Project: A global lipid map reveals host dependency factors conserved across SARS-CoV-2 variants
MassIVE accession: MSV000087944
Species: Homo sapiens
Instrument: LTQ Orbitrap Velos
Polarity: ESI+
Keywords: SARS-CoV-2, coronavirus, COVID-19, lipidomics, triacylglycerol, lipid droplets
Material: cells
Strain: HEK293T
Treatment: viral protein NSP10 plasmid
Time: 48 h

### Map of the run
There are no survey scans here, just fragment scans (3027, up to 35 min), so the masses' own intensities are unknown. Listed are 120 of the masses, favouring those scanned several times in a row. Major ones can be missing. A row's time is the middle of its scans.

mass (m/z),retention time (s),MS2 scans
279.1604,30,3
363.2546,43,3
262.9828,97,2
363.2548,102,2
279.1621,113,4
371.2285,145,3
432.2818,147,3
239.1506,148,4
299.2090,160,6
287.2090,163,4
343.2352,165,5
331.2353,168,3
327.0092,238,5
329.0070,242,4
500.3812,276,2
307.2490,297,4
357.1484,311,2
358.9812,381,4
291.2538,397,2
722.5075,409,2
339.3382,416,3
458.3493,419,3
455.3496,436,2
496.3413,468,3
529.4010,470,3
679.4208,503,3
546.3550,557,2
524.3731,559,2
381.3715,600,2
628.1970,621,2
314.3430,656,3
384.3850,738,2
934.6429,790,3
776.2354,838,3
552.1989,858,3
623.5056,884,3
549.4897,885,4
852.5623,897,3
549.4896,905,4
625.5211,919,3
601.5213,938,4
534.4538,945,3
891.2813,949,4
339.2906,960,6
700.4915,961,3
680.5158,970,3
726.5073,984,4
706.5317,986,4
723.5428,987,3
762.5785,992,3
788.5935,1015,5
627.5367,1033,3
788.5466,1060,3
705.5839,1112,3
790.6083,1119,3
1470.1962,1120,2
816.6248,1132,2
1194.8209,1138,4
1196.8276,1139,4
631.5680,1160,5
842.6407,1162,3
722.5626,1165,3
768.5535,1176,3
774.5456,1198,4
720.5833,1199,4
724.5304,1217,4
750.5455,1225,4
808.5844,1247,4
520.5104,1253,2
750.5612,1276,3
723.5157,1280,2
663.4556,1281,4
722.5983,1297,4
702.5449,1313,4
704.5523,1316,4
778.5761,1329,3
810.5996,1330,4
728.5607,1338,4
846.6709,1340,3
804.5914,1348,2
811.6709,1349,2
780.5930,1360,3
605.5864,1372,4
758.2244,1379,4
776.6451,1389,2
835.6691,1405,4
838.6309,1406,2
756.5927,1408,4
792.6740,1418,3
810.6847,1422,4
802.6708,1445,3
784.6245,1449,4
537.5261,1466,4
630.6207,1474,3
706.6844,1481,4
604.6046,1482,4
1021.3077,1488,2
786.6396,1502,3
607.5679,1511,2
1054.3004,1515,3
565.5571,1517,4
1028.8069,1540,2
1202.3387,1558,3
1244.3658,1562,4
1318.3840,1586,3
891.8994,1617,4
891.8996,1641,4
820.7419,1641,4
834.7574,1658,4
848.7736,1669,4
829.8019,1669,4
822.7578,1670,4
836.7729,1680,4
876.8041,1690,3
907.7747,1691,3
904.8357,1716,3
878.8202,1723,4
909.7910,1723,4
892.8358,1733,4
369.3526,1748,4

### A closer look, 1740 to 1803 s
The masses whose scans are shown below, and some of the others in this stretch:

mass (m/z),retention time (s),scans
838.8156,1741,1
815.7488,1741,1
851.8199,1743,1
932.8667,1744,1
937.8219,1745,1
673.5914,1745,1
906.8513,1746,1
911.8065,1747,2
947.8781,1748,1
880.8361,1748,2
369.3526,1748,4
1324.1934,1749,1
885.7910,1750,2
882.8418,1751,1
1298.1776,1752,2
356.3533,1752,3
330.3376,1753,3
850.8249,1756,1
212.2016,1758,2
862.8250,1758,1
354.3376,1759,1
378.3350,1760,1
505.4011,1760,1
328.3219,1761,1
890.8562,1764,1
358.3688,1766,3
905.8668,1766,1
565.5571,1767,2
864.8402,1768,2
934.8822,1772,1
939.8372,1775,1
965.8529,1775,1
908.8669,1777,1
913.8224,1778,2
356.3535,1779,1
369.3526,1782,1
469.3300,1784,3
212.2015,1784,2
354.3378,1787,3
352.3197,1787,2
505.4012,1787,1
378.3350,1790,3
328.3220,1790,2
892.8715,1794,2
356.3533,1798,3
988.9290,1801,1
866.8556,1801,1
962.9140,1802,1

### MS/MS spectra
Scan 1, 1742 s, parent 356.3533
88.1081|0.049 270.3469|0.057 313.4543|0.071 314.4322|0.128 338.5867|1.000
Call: Composition C22H46NO2+; not identified further. Much of the strong signal is not assigned to this ion.

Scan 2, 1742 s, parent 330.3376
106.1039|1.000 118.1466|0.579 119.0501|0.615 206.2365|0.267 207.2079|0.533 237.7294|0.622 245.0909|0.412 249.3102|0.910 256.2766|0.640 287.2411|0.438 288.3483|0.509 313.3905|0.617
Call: Composition C20H44NO2+; not identified further. Much of the strong signal is not assigned to this ion.

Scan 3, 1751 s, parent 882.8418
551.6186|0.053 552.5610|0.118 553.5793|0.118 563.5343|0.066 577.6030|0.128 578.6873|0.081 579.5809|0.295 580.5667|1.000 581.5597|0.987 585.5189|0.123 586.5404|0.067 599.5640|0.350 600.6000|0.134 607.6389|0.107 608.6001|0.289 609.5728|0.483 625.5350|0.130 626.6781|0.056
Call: Tentative composition C55H110NO6+. The selected precursor is its M+2 isotope peak.

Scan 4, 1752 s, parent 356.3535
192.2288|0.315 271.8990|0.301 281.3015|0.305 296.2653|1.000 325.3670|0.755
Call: Composition C22H46NO2+; not identified further. Much of the strong signal is not assigned to this ion.

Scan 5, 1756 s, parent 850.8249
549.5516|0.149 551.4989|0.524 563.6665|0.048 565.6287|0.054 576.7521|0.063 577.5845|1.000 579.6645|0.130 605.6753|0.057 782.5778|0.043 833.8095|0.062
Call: Tentative composition C54H108NO5+.

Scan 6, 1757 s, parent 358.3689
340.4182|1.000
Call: Tentative composition C22H48NO2+. Much of the strong signal is not assigned to this ion.

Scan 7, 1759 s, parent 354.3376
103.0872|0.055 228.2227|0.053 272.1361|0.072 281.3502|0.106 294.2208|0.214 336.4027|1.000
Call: Tentative composition C22H44NO2+. A better scan would help confirm this. Much of the strong signal is not assigned to this ion.

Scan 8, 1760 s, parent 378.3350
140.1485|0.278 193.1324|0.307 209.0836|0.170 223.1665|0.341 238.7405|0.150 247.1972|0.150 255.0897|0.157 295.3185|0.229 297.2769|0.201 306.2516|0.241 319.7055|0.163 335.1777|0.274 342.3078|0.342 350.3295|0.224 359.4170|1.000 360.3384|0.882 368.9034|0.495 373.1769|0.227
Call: Composition C22H45NNaO2+; not identified further. Another ion of the same compound would help confirm this. Much of the strong signal is not assigned to this ion.

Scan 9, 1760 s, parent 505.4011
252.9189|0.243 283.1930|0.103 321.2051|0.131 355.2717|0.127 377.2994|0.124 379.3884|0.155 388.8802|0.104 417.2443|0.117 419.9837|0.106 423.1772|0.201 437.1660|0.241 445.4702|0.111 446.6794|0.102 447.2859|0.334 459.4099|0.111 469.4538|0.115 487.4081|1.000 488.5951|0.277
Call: Tentative composition C30H53N2O4+. A better scan would help confirm this. Much of the strong signal is not assigned to this ion.

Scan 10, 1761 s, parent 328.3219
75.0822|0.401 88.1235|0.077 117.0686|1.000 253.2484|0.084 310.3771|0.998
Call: Composition C20H42NO2+; not identified further. Much of the strong signal is not assigned to this ion.

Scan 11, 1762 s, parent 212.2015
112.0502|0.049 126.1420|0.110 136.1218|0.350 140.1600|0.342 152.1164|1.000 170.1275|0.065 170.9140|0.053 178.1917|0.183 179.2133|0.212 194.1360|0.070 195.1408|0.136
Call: Tentative composition C13H26NO+. Much of the strong signal is not assigned to this ion.

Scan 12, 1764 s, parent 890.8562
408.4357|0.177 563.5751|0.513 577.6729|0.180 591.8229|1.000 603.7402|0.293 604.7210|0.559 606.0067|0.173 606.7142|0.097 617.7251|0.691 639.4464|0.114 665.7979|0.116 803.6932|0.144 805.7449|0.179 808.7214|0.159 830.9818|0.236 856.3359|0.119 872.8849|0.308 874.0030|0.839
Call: Tentative composition C57H112NO5+. A better scan would help confirm this.

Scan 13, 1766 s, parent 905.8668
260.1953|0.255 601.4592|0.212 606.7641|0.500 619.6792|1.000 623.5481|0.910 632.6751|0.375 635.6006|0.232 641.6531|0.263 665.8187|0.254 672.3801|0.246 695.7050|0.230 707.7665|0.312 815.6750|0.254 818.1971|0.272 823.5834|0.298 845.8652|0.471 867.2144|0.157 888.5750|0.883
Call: Tentative composition C57H113N2O5+. Another ion of the same compound would help confirm this.

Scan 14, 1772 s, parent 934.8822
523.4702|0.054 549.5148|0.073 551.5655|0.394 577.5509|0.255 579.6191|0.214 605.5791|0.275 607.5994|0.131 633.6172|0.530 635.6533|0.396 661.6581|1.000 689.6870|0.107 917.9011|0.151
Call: Composition C59H116NO6+; not identified further.

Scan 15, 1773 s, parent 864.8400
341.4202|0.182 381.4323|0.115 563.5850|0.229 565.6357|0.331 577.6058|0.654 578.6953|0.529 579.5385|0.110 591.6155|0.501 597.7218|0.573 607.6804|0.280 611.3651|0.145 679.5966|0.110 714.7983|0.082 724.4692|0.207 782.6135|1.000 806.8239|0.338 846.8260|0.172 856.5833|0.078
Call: Tentative composition C55H110NO5+.

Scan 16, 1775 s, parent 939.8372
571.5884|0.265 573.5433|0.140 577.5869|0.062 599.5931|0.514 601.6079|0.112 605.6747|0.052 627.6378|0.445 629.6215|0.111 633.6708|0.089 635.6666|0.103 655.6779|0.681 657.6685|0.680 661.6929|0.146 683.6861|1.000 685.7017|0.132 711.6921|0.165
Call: Tentative composition C61H111O6+. A better scan would help confirm this.

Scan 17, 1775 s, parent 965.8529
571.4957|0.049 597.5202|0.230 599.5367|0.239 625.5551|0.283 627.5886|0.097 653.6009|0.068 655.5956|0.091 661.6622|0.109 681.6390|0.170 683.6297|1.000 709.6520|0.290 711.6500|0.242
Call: Tentative composition C61H114NaO6+. A better scan would help confirm this.

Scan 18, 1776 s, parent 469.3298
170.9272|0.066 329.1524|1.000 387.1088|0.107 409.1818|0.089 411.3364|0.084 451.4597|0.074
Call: Tentative composition C28H46NaO4+. A better scan would help confirm this. Much of the strong signal is not assigned to this ion.

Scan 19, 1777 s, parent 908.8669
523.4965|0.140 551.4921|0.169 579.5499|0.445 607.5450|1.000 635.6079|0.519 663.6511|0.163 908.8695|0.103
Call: Composition C57H114NO6+; not identified further. A better scan would help confirm this. Much of the strong signal is not assigned to this ion.

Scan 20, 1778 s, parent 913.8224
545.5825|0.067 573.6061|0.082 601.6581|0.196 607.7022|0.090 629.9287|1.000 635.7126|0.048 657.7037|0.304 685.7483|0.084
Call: Composition C57H110NaO6+; not identified further. A better scan would help confirm this.

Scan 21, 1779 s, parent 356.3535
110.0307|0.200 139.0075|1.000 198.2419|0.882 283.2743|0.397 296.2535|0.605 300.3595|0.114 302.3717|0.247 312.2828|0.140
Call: Composition C22H46NO2+; not identified further. Much of the strong signal is not assigned to this ion.

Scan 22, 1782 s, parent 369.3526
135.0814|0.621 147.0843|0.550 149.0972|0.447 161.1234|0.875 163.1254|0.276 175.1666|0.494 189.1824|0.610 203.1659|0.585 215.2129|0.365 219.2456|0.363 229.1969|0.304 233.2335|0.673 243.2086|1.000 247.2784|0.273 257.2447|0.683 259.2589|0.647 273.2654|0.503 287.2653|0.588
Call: Composition C27H45+; not identified further. A better scan would help confirm this. Much of the strong signal is not assigned to this ion.

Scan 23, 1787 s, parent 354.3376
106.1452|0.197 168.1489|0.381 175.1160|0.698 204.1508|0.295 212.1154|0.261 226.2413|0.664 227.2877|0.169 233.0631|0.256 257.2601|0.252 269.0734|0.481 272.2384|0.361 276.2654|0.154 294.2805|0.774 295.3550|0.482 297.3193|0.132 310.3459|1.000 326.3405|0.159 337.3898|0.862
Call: Tentative composition C22H44NO2+. Much of the strong signal is not assigned to this ion.

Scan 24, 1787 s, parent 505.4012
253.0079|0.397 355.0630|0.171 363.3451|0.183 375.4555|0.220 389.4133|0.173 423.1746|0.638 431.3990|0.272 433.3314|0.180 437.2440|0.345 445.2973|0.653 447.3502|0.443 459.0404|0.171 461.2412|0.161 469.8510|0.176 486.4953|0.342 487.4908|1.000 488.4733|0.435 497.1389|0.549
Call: Tentative composition C30H53N2O4+. A better scan would help confirm this. Much of the strong signal is not assigned to this ion.

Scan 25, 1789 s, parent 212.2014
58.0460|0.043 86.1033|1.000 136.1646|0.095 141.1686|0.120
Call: Tentative composition C13H26NO+. Much of the strong signal is not assigned to this ion.

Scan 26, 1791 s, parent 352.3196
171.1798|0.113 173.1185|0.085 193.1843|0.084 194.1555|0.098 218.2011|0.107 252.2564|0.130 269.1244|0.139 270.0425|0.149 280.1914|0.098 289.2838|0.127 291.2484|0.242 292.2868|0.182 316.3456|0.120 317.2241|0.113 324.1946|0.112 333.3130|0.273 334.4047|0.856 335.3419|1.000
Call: Tentative composition C20H43NNaO2+. Another ion of the same compound would help confirm this. Much of the strong signal is not assigned to this ion.

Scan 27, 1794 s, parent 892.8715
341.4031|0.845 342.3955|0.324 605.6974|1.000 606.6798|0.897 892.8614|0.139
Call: Tentative composition C57H114NO5+. A better scan would help confirm this.

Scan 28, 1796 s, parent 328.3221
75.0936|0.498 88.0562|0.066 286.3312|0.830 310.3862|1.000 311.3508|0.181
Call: Composition C20H42NO2+; not identified further. Much of the strong signal is not assigned to this ion.

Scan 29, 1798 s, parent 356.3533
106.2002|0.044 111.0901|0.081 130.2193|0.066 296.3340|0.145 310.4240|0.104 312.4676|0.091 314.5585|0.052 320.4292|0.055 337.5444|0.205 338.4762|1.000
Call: Composition C22H46NO2+; not identified further. Much of the strong signal is not assigned to this ion.

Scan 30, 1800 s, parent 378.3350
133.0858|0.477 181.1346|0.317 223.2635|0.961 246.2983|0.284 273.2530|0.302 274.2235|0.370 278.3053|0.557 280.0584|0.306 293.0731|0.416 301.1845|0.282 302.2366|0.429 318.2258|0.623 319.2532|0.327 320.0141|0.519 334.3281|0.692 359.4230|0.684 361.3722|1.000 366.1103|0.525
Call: Tentative composition C22H45NNaO2+. Another ion of the same compound would help confirm this. Much of the strong signal is not assigned to this ion.

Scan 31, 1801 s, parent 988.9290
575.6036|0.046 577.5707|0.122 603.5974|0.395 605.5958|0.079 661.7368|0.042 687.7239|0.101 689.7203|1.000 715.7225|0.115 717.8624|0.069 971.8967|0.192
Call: Tentative composition C63H122NO6+. A better scan would help confirm this.
Peak assignments: 689.7203 C47H93O2+

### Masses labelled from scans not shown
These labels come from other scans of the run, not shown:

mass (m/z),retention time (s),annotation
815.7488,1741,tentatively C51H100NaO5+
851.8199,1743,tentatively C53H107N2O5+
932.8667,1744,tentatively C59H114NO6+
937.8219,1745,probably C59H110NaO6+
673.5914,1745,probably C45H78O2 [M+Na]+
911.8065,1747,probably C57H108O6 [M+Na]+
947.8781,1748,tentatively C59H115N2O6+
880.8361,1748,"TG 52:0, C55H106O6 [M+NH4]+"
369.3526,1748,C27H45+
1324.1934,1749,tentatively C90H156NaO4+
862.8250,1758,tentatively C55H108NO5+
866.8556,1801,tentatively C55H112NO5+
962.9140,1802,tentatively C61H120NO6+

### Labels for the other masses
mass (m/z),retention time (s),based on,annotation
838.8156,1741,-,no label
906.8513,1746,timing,probably [M+NH4]+ of the molecule that gives 911.8065 (C57H108O6)
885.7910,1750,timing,probably [M+Na]+ of the molecule that gives 880.8361 (TG 52:0)
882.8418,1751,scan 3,perhaps an isotope peak of C55H110NO6+
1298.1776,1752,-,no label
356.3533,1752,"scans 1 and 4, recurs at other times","probably C22H46NO2+ (the spectrum may be mixed) (perhaps background, or a peak's tail)"
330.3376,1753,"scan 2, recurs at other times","probably C20H44NO2+ (the spectrum may be mixed) (perhaps background, or a peak's tail)"
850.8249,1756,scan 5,tentatively C54H108NO5+
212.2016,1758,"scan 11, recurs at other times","tentatively C13H26NO+ (the spectrum may be mixed) (perhaps background, or a peak's tail)"
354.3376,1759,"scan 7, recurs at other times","tentatively C22H44NO2+ (the spectrum may be mixed) (perhaps background, or a peak's tail)"
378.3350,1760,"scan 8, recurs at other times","probably C22H45NNaO2+ (the spectrum may be mixed) (perhaps background, or a peak's tail)"
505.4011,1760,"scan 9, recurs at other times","tentatively C30H53N2O4+ (the spectrum may be mixed) (perhaps background, or a peak's tail)"
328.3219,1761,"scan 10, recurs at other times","probably C20H42NO2+ (the spectrum may be mixed) (perhaps background, or a peak's tail)"
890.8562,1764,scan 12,tentatively C57H112NO5+
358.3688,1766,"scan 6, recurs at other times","tentatively C22H48NO2+ (the spectrum may be mixed) (perhaps background, or a peak's tail)"
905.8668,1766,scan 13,tentatively C57H113N2O5+
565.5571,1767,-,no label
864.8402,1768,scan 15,tentatively C55H110NO5+
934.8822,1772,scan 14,probably C59H116NO6+
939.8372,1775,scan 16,tentatively C61H111O6+
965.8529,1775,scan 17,tentatively C61H114NaO6+
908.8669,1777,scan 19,probably C57H114NO6+ (the spectrum may be mixed)
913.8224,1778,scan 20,probably C57H110NaO6+
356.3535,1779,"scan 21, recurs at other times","probably C22H46NO2+ (the spectrum may be mixed) (perhaps background, or a peak's tail)"
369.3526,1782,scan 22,probably C27H45+ (the spectrum may be mixed)
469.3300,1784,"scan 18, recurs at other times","tentatively C28H46NaO4+ (the spectrum may be mixed) (perhaps background, or a peak's tail)"
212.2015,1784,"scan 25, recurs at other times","tentatively C13H26NO+ (the spectrum may be mixed) (perhaps background, or a peak's tail)"
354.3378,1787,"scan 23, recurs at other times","tentatively C22H44NO2+ (the spectrum may be mixed) (perhaps background, or a peak's tail)"
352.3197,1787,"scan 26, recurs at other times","tentatively C20H43NNaO2+ (the spectrum may be mixed) (perhaps background, or a peak's tail)"
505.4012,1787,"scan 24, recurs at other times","tentatively C30H53N2O4+ (the spectrum may be mixed) (perhaps background, or a peak's tail)"
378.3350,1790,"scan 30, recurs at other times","tentatively C22H45NNaO2+ (the spectrum may be mixed) (perhaps background, or a peak's tail)"
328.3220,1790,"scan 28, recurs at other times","probably C20H42NO2+ (the spectrum may be mixed) (perhaps background, or a peak's tail)"
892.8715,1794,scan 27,tentatively C57H114NO5+
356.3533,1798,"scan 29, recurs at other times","probably C22H46NO2+ (the spectrum may be mixed) (perhaps background, or a peak's tail)"
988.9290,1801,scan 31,tentatively C63H122NO6+

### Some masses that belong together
- At 1747 s, 2 masses probably come from one molecule, C57H108O6: 911.8065 [M+Na]+ and 906.8513 [M+NH4]+.
- At 1748 s, 2 masses probably come from one molecule, TG 52:0 (C55H106O6): 880.8361 [M+NH4]+ and 885.7910 [M+Na]+.